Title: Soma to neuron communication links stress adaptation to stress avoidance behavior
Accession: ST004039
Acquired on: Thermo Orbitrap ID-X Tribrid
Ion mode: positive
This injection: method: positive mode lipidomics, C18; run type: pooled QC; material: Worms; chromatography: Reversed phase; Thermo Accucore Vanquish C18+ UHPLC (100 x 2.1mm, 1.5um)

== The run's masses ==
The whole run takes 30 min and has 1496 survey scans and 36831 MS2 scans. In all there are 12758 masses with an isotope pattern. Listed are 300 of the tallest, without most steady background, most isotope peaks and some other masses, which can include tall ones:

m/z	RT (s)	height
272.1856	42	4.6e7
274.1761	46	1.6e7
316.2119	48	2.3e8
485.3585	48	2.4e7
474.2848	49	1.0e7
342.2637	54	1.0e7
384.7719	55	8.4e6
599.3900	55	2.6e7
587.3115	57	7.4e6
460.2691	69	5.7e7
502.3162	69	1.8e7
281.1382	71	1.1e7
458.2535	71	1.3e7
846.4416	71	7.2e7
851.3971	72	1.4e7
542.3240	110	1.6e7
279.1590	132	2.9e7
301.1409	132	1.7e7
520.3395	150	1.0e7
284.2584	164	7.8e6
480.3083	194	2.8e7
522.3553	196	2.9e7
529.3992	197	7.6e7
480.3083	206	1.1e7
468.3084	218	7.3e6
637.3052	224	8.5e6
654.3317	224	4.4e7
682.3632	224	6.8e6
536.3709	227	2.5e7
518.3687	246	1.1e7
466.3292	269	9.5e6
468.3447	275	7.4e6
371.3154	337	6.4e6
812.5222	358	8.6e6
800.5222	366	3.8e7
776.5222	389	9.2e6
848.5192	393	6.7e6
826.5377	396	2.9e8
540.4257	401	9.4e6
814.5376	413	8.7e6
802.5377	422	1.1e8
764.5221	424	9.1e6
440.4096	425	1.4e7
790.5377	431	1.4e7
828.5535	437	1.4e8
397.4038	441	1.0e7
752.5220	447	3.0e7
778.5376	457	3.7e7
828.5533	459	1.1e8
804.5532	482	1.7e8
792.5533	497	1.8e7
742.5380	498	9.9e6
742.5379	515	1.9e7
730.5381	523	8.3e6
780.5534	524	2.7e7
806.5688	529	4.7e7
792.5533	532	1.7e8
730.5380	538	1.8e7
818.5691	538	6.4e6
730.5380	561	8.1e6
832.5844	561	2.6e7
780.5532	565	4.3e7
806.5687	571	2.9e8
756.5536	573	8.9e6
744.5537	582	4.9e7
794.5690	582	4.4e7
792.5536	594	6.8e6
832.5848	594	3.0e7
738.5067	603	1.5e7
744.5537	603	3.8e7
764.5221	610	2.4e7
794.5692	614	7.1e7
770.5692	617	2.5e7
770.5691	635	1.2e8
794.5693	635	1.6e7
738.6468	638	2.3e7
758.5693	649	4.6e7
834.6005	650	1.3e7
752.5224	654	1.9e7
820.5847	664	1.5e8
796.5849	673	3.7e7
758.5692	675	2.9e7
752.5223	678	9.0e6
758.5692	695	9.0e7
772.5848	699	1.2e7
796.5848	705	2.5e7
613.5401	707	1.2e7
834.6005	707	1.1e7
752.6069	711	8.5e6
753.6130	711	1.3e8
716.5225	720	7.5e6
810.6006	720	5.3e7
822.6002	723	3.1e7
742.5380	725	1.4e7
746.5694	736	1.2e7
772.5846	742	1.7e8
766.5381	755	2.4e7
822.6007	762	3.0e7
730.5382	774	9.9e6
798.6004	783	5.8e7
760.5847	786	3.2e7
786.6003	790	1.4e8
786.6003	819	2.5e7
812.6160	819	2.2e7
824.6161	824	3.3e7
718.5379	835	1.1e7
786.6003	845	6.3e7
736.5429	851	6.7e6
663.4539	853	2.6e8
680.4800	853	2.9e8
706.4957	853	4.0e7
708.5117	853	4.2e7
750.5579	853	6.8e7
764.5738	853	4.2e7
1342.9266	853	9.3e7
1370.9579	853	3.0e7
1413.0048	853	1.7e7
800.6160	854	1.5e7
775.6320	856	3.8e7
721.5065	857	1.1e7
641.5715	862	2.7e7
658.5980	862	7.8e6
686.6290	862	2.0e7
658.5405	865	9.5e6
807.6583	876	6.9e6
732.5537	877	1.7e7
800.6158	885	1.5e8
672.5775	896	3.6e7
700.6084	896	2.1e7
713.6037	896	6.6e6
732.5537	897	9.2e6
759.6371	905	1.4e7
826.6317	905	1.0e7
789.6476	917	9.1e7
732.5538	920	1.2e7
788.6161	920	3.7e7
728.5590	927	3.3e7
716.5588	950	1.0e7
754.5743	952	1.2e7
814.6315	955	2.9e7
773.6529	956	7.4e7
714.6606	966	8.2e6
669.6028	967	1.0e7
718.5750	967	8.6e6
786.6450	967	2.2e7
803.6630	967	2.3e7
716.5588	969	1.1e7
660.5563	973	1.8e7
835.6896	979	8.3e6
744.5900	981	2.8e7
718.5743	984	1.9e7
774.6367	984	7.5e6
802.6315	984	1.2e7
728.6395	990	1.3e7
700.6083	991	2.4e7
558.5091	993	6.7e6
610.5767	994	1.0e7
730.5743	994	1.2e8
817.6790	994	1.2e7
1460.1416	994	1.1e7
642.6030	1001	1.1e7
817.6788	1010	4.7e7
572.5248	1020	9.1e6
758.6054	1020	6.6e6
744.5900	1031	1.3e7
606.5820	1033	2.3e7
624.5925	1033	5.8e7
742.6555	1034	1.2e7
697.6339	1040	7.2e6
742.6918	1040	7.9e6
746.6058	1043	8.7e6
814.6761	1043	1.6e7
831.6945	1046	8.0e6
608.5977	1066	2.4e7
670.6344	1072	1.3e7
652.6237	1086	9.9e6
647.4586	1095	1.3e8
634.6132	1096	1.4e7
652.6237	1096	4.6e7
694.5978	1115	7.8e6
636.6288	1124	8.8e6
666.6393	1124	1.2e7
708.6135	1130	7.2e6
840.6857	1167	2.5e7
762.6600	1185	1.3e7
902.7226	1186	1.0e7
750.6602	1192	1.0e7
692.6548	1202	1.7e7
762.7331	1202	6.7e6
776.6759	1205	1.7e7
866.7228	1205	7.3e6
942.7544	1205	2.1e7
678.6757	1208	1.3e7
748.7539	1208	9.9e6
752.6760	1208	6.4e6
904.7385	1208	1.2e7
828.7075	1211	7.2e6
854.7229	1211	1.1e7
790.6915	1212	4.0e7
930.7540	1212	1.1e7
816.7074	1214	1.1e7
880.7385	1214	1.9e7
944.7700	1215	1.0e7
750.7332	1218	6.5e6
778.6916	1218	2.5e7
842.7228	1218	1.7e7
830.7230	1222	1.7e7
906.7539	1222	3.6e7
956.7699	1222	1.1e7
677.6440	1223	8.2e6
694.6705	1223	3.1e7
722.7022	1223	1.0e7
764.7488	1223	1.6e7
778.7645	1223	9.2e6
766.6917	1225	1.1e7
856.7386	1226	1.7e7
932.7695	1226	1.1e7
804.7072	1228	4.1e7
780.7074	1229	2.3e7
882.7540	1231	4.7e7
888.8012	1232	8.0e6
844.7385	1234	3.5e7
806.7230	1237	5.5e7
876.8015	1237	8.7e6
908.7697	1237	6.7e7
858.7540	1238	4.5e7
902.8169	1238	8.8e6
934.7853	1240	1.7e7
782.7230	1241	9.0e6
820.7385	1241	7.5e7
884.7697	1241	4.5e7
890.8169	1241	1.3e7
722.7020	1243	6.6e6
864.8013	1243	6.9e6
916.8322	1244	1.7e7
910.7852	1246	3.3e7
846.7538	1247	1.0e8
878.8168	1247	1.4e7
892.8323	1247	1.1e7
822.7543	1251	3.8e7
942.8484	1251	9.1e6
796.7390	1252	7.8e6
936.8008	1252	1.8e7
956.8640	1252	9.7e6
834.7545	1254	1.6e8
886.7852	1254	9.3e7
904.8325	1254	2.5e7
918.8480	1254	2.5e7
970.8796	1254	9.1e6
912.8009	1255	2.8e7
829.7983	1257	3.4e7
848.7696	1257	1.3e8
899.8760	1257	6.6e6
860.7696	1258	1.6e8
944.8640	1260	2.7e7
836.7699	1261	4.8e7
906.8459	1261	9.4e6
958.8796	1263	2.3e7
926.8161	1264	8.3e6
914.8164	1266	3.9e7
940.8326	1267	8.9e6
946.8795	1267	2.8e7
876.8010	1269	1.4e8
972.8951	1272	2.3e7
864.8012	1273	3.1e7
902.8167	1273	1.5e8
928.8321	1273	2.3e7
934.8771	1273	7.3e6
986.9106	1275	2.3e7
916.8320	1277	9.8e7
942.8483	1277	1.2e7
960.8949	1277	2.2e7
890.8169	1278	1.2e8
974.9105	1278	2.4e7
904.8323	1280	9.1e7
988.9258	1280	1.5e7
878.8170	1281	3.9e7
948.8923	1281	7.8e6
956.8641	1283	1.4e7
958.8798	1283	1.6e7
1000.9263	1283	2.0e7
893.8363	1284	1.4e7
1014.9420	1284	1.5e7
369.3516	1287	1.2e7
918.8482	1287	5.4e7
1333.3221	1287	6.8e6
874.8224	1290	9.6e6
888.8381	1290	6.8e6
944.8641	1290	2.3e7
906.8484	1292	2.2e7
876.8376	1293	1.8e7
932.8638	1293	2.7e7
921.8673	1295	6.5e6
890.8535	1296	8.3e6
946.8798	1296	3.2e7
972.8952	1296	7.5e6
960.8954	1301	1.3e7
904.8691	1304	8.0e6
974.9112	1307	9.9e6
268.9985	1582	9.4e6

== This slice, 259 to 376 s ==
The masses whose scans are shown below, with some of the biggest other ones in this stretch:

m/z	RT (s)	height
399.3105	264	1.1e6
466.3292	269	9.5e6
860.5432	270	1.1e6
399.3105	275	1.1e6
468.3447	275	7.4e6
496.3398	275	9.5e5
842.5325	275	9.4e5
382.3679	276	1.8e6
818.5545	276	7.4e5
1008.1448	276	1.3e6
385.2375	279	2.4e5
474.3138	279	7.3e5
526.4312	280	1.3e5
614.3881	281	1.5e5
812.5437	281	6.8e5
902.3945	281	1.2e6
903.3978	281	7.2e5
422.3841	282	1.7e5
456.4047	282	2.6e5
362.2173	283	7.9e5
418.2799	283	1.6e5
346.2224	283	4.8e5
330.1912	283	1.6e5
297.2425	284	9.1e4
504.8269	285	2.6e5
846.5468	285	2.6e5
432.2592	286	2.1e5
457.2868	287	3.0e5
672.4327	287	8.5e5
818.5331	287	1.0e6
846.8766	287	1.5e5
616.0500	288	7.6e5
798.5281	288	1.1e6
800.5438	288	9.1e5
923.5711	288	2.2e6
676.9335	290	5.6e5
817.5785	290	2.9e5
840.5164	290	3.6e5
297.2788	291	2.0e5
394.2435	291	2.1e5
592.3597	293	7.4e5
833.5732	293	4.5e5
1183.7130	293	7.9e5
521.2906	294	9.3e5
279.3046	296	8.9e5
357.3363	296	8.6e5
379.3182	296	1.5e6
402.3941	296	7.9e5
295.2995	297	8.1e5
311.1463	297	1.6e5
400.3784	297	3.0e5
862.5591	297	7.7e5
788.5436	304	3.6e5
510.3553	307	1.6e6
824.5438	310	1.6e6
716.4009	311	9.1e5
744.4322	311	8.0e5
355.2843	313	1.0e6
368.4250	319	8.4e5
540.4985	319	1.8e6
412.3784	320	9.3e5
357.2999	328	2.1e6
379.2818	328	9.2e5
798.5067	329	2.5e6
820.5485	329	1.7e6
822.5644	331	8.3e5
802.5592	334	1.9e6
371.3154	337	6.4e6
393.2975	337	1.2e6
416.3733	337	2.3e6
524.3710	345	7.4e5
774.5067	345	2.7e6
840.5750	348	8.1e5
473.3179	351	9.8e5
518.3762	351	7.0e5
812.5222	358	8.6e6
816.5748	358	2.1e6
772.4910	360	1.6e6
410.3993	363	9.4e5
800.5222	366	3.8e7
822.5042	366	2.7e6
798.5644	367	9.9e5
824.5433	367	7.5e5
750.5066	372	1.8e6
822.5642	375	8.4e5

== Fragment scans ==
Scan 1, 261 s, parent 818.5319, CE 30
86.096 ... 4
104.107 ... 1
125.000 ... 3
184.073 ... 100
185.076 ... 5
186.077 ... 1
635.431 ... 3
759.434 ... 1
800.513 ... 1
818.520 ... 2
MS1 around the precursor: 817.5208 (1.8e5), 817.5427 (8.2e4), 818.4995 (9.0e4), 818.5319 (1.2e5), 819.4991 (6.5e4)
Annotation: Lipid PC 38:8;O (C46H76NO9P, [M+H]+); chains and positions are not fixed. Confidence 0.94.
Fragment ions:
184.073 C5H15NO4P+

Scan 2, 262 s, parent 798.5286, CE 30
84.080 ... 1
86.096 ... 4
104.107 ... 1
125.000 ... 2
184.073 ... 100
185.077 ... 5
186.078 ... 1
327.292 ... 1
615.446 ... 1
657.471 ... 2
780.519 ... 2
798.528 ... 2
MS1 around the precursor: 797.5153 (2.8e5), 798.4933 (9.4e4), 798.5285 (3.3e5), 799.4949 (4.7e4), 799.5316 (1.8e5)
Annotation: Likely formula C43H76NO10P ([M+H]+, ion C43H77NO10P+). Confidence 0.87.
Fragment ions:
184.073 C5H15NO4P+
798.528 precursor
Chance of each structure for C43H76NO10P [M+H]+:
CCCCCCCCCCCCCCC(=O)OCC(COP(=O)([O-])OCC[N+](C)(C)C)OC(=O)CCCC=CCC1C=CC(=O)C1C=CC(O)CCCCC, p=15%
CCCCCCCCCCCCCCC(=O)OC(COC(=O)CCCC=CCC1C=CC(=O)C1C=CC(O)CCCCC)COP(=O)([O-])OCC[N+](C)(C)C, p=7%
something else, p=78%

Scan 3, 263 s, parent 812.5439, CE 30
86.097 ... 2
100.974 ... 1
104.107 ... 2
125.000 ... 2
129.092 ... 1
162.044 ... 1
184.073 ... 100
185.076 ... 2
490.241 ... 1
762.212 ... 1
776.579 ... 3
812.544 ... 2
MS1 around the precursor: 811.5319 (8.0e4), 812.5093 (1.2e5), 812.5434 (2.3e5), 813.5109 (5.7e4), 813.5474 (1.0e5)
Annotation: The ion is C44H79NO10P+. Confidence 0.97. Likely class: Glycerophospholipids.
Fragment ions:
184.073 C5H15NO4P+
812.544 precursor

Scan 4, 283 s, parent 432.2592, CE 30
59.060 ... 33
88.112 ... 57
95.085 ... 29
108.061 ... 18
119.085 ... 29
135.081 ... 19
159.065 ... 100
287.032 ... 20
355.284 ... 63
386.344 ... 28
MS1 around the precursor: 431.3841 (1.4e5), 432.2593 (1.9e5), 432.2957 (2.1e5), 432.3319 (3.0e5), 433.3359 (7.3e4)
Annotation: Fragments with one fitting formula: 119.085 C9H11+, 95.085 C7H11+, 88.112 C5H14N+, 59.060 C2H7N2+. No confident formula. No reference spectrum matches. The spectrum may be mixed.

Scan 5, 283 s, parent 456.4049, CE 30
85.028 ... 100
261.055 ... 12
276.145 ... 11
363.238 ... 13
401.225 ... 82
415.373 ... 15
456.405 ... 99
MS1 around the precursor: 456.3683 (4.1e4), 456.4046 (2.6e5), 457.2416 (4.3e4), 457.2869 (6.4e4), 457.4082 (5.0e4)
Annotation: Ion formula probably C27H54NO4+.

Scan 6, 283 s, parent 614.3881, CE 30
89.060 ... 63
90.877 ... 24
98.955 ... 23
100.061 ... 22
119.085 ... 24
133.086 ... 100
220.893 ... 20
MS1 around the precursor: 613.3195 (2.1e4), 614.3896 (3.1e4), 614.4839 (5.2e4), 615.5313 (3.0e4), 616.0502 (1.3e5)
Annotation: Fragments with one fitting formula: 133.086 C6H13O3+, 119.085 C9H11+, 89.060 C4H9O2+. No confident formula. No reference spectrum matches. The spectrum may be mixed.

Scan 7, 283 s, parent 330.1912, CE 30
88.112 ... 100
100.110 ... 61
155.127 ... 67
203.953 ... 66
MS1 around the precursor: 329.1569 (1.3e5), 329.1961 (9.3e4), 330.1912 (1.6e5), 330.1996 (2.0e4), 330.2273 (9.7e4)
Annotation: Ion formula probably C16H28NO6+. This scan alone may not settle the call. Much of the strong signal is not assigned to this ion. The spectrum may be mixed.

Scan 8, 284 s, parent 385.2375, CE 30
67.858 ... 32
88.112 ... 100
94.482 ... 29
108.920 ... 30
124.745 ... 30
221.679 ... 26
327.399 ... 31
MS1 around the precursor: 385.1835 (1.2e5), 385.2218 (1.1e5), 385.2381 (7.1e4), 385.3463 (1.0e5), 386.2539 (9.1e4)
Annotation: The ion is C24H33O4+. This scan alone may not settle the call. Much of the strong signal is not assigned to this ion. The spectrum may be mixed.

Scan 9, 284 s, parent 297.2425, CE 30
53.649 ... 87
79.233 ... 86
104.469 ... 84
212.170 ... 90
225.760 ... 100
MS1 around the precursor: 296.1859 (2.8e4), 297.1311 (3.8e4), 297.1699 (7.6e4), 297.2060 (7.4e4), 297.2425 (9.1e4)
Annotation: Ion formula probably C18H33O3+. May be an in-source fragment. Much of the strong signal is not assigned to this ion. The spectrum may be mixed.

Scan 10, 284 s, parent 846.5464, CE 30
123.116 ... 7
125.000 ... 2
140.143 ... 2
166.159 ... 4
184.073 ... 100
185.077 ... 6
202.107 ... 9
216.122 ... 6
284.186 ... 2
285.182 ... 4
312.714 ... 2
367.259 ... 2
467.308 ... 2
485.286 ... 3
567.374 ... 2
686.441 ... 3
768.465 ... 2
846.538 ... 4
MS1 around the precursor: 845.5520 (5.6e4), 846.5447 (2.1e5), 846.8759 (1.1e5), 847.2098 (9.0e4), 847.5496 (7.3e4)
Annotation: Ion formula probably C44H81NO12P+. Confidence 0.81. The spectrum may be mixed.
Fragment ions:
123.116 C9H15+
166.159 C11H20N+
184.073 C5H15NO4P+
202.107 C9H16NO4+
216.122 C10H18NO4+
846.538 precursor

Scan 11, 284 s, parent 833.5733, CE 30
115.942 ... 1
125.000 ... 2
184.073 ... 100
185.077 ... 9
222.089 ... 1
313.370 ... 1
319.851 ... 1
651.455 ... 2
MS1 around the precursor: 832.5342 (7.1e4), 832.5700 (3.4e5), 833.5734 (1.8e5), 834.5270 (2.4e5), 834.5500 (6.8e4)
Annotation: Ion formula probably C44H83NO11P+. The selected precursor is its M+1 isotope peak. Confidence 0.71.

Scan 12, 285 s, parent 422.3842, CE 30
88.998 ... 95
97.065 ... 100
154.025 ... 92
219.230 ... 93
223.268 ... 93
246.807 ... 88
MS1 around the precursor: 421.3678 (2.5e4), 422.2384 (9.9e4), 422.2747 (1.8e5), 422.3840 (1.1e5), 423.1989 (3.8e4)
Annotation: The ion is C23H52NO5+. This scan alone may not settle the call. Much of the strong signal is not assigned to this ion. The spectrum may be mixed.

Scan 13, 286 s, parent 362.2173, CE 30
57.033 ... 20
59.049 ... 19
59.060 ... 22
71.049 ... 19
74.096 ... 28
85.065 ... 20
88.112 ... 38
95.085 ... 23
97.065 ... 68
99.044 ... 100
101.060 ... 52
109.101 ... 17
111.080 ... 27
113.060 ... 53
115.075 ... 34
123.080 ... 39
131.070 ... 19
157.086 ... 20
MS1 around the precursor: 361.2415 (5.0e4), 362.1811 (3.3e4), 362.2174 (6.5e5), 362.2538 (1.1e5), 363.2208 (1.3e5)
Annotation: Ion formula probably C17H32NO7+. Confidence 0.81.
Fragment ions:
57.033 C3H5O+
59.049 C3H7O+
71.049 C4H7O+
74.096 C4H12N+
85.065 C5H9O+
88.112 C5H14N+
95.085 C7H11+
97.065 C6H9O+
99.044 C5H7O2+
101.060 C5H9O2+
109.101 C8H13+
111.080 C7H11O+
113.060 C6H9O2+
115.075 C6H11O2+
123.080 C8H11O+
131.070 C6H11O3+
157.086 C8H13O3+
Chance of each structure for C17H28O7 [M+NH4]+:
Monic acid A, CC(=CC(=O)O)CC1OCC(CC2OC2C(C)C(C)O)C(O)C1O, p=20%
CC(=CC(=O)O)C(O)C1OCC(CC=CC(C)C(C)O)C(O)C1O, p=7%
something else, p=73%

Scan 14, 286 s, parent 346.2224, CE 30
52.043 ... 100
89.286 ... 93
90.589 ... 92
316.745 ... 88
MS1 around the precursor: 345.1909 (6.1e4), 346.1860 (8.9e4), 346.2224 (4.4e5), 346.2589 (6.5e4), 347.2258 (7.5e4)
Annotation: Ion formula probably C17H32NO6+. This scan alone may not settle the call. Much of the strong signal is not assigned to this ion.

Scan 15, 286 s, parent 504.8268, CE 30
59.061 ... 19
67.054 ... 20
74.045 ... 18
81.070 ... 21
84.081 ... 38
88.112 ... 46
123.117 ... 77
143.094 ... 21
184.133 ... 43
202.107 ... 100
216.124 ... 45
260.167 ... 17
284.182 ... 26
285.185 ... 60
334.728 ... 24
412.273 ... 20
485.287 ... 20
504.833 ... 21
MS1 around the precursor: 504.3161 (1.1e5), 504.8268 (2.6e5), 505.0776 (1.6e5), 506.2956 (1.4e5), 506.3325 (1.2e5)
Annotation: Fragments with one fitting formula: 123.117 C9H15+, 88.112 C5H14N+, 84.081 C5H10N+, 81.070 C6H9+, 67.054 C5H7+, 59.061 C2H7N2+. No confident formula. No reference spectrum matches. The spectrum may be mixed.

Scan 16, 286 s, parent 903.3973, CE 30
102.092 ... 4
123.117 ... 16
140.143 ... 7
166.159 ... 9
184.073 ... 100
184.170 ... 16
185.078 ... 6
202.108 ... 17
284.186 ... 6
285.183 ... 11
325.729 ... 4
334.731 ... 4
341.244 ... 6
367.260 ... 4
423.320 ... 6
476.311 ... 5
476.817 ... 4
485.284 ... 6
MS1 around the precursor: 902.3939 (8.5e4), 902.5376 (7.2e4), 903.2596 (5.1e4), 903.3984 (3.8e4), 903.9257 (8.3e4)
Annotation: Fragments with one fitting formula: 166.159 C11H20N+, 140.143 C9H18N+, 123.117 C9H15+. No confident formula. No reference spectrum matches. The spectrum may be mixed.

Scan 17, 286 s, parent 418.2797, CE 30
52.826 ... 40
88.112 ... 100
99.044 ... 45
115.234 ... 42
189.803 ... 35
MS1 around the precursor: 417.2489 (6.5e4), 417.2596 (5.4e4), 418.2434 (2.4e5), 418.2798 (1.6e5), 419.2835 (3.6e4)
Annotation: Ion formula probably C21H40NO7+. This scan alone may not settle the call. Confidence 0.88. The spectrum may be mixed.
Fragment ions:
88.112 C5H14N+
99.044 C5H7O2+

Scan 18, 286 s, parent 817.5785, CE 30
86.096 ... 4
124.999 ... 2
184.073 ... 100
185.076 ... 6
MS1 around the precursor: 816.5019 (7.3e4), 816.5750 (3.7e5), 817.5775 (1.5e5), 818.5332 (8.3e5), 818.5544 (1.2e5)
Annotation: Tentatively the lipid PC 36:3;O2 (C44H82NO10P, [M+H]+). The selected precursor is its M+1 isotope peak. Confidence 0.64.

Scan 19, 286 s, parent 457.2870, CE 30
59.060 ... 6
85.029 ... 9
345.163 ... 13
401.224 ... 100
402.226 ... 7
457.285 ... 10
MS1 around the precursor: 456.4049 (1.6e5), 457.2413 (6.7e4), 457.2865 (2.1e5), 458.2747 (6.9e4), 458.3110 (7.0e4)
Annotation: Precursor loses C4H8 to 401.224. Fragments with one fitting formula: 85.029 C4H5O2+, 59.060 C2H7N2+. No confident formula. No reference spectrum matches.

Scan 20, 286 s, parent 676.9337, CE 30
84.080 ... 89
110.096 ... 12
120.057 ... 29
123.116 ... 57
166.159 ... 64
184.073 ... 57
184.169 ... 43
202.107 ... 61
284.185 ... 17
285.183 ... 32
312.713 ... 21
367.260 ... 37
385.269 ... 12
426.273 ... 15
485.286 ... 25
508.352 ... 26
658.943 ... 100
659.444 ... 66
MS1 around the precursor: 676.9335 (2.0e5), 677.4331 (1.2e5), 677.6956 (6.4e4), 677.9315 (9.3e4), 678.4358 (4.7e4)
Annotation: Fragments with one fitting formula: 166.159 C11H20N+, 123.116 C9H15+, 110.096 C7H12N+, 84.080 C5H10N+. No confident formula. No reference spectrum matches. The spectrum may be mixed.

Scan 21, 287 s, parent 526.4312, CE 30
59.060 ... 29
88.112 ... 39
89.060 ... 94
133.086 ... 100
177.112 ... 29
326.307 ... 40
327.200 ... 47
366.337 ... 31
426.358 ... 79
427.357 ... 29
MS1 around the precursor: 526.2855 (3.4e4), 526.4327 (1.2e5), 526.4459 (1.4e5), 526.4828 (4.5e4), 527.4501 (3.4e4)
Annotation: Ion formula probably C27H60NO8+. Confidence 0.55. The spectrum may be mixed.
Fragment ions:
327.200 C14H31O8+
426.358 C25H48NO4+

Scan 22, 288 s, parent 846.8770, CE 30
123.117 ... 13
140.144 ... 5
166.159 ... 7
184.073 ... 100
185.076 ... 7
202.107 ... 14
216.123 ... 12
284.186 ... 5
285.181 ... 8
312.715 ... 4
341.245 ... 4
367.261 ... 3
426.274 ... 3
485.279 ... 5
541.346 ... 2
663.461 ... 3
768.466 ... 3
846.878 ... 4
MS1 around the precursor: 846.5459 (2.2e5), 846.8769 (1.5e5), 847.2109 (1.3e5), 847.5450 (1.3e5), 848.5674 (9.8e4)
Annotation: Fragments with one fitting formula: 166.159 C11H20N+, 140.144 C9H18N+, 123.117 C9H15+. No confident formula. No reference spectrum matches. The spectrum may be mixed.

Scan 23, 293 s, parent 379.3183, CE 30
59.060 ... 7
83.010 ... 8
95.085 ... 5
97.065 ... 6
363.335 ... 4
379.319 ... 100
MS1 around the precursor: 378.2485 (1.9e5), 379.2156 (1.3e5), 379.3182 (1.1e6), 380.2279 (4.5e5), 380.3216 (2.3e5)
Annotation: Likely formula C22H44O3 ([M+Na]+, ion C22H44NaO3+). Another ion of the same compound would help confirm this. Confidence 0.91.
Fragment ions:
83.010 C2H4NaO2+
95.085 C7H11+
97.065 C6H9O+
379.319 precursor

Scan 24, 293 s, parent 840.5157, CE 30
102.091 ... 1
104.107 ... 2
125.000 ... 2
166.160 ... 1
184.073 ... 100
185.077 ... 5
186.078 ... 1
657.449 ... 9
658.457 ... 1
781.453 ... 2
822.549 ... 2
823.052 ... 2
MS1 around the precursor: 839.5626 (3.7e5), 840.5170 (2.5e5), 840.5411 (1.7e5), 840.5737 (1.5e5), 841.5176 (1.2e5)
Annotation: This mass peaks at the same time as that of scan 1, and together they fit one molecule, C46H76NO9P, as [M+H]+ there and [M+Na]+ here. So this ion is probably C46H76NNaO9P+.

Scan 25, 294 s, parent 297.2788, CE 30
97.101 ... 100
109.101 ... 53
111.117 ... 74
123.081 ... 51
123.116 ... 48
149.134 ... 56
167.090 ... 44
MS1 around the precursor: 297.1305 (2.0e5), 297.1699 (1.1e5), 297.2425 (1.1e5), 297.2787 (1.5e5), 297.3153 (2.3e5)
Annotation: The ion is C19H37O2+. Confidence 0.97.
Fragment ions:
97.101 C7H13+
109.101 C8H13+
111.117 C8H15+
123.081 C8H11O+
123.116 C9H15+

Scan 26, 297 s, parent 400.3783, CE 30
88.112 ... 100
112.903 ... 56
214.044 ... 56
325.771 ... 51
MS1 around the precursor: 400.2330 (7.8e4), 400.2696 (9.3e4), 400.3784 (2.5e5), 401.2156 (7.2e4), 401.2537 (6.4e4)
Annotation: The ion is C24H50NO3+. Much of the strong signal is not assigned to this ion. The spectrum may be mixed.

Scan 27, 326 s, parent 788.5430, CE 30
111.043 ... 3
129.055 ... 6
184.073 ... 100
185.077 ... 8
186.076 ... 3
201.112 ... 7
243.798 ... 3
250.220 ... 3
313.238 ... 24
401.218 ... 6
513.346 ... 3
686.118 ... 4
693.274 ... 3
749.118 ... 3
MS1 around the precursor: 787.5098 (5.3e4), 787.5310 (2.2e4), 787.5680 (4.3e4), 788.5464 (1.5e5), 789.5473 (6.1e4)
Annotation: Likely the lipid PS 36:2 (C42H78NO10P, [M+H]+). This scan alone may not settle the call. Confidence 0.80.
Fragment ions:
129.055 C6H9O3+
184.073 C5H15NO4P+
201.112 C10H17O4+

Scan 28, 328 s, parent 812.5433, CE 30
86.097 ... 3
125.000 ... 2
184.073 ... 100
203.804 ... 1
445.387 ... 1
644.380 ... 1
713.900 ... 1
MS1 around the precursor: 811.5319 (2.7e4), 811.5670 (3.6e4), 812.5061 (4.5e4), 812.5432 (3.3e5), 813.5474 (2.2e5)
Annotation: The ion is C44H79NO10P+. Confidence 0.97.
Fragment ions:
184.073 C5H15NO4P+

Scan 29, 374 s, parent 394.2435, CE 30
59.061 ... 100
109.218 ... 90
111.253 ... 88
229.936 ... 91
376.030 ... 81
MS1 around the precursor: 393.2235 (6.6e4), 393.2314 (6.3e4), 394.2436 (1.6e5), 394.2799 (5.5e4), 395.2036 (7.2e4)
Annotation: Ion formula probably C18H36NO8+. Another ion of the same compound would help confirm this. Much of the strong signal is not assigned to this ion. The spectrum may be mixed.

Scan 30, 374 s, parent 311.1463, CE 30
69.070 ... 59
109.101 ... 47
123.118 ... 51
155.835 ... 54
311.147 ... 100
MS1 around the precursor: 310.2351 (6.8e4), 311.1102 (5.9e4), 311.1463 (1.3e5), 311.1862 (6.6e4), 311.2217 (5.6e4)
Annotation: Ion formula probably C14H24NaO6+. Another ion of the same compound would help confirm this. Confidence 0.69. The spectrum may be mixed.
Fragment ions:
69.070 C5H9+
109.101 C8H13+
311.147 precursor

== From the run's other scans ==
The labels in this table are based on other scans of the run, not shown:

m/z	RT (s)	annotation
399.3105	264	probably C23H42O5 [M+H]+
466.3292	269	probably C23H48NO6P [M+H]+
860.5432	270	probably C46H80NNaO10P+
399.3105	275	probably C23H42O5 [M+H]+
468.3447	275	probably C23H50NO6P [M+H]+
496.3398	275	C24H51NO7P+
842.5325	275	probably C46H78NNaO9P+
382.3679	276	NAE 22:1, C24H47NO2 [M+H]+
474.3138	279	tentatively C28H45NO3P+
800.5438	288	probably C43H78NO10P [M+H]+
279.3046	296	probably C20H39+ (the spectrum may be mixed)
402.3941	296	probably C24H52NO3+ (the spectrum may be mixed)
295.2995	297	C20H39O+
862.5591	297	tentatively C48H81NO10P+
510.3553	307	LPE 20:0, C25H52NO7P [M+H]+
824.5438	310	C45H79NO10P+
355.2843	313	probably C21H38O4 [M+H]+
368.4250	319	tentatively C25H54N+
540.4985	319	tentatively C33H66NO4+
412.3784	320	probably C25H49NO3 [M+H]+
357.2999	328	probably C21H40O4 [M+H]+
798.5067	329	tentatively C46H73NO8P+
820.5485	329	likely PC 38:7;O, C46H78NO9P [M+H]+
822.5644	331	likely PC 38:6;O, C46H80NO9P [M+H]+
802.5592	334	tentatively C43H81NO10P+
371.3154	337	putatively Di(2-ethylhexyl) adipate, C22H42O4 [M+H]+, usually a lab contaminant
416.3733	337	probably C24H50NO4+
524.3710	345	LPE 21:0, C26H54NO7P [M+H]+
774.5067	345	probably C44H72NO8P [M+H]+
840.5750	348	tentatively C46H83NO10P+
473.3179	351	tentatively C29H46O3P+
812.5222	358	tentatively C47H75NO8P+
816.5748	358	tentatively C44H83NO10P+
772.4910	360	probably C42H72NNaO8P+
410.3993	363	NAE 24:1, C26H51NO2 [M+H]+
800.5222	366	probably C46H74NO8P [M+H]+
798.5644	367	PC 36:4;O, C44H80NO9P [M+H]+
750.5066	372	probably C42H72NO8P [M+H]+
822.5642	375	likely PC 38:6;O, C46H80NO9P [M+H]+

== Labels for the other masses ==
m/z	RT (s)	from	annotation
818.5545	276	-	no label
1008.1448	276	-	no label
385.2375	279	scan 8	probably C24H33O4+ (the spectrum may be mixed)
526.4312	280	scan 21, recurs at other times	tentatively C27H60NO8+ (the spectrum may be mixed) (perhaps background, or a peak's tail)
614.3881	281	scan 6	no label
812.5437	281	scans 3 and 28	C44H79NO10P+
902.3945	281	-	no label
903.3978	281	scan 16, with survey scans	probably an isotope peak of 902.3945
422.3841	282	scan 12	probably C23H52NO5+ (the spectrum may be mixed)
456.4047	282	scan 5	tentatively C27H54NO4+
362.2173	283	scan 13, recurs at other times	tentatively C17H32NO7+ (perhaps background, or a peak's tail)
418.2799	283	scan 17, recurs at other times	tentatively C21H40NO7+ (the spectrum may be mixed) (perhaps background, or a peak's tail)
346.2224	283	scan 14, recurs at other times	tentatively C17H32NO6+ (the spectrum may be mixed) (perhaps background, or a peak's tail)
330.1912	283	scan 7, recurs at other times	tentatively C16H28NO6+ (the spectrum may be mixed) (perhaps background, or a peak's tail)
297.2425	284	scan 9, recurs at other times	tentatively C18H33O3+ (the spectrum may be mixed) (perhaps background, or a peak's tail)
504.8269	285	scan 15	no label
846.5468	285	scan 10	tentatively C44H81NO12P+ (the spectrum may be mixed)
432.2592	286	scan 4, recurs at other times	no label (perhaps background, or a peak's tail)
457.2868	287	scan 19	no label
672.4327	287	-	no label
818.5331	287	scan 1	PC 38:8;O, C46H76NO9P [M+H]+
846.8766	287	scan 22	no label
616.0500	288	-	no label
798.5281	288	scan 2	probably C43H76NO10P [M+H]+
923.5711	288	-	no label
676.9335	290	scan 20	no label
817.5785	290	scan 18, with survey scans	probably an isotope peak of 816.5750
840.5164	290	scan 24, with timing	probably [M+Na]+ of the molecule that gives 818.5331 (PC 38:8;O)
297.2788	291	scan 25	C19H37O2+
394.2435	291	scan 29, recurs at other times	tentatively C18H36NO8+ (the spectrum may be mixed) (perhaps background, or a peak's tail)
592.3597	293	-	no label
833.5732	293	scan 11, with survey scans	probably an isotope peak of 832.5698
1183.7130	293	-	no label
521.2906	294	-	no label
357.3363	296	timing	probably [M+H]+ of the molecule that gives 379.3182 (C22H44O3)
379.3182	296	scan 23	probably C22H44O3 [M+Na]+
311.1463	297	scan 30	tentatively C14H24NaO6+ (the spectrum may be mixed)
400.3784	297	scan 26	probably C24H50NO3+ (the spectrum may be mixed)
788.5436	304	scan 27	likely PS 36:2, C42H78NO10P [M+H]+
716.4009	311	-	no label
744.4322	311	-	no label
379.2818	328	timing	probably [M+Na]+ of the molecule that gives 357.2999 (C21H40O4)
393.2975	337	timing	probably [M+Na]+ of the molecule that gives 371.3154 (putatively Di(2-ethylhexyl) adipate), usually a lab contaminant
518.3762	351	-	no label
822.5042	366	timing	probably [M+Na]+ of the molecule that gives 800.5222 (C46H74NO8P)
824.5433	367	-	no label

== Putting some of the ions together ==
- At 287 s, 2 masses probably come from one molecule, PC 38:8;O (C46H76NO9P): 818.5331 [M+H]+ and 840.5164 [M+Na]+.
- At 296 s, 2 masses probably come from one molecule, C22H44O3: 379.3182 [M+Na]+ and 357.3363 [M+H]+.
- At 328 s, 2 masses probably come from one molecule, C21H40O4: 357.2999 [M+H]+ and 379.2818 [M+Na]+.
- At 337 s, 2 masses probably come from one molecule, putatively Di(2-ethylhexyl) adipate (C22H42O4), usually a lab contaminant: 371.3154 [M+H]+ and 393.2975 [M+Na]+.
- At 366 s, 2 masses probably come from one molecule, C46H74NO8P: 800.5222 [M+H]+ and 822.5042 [M+Na]+.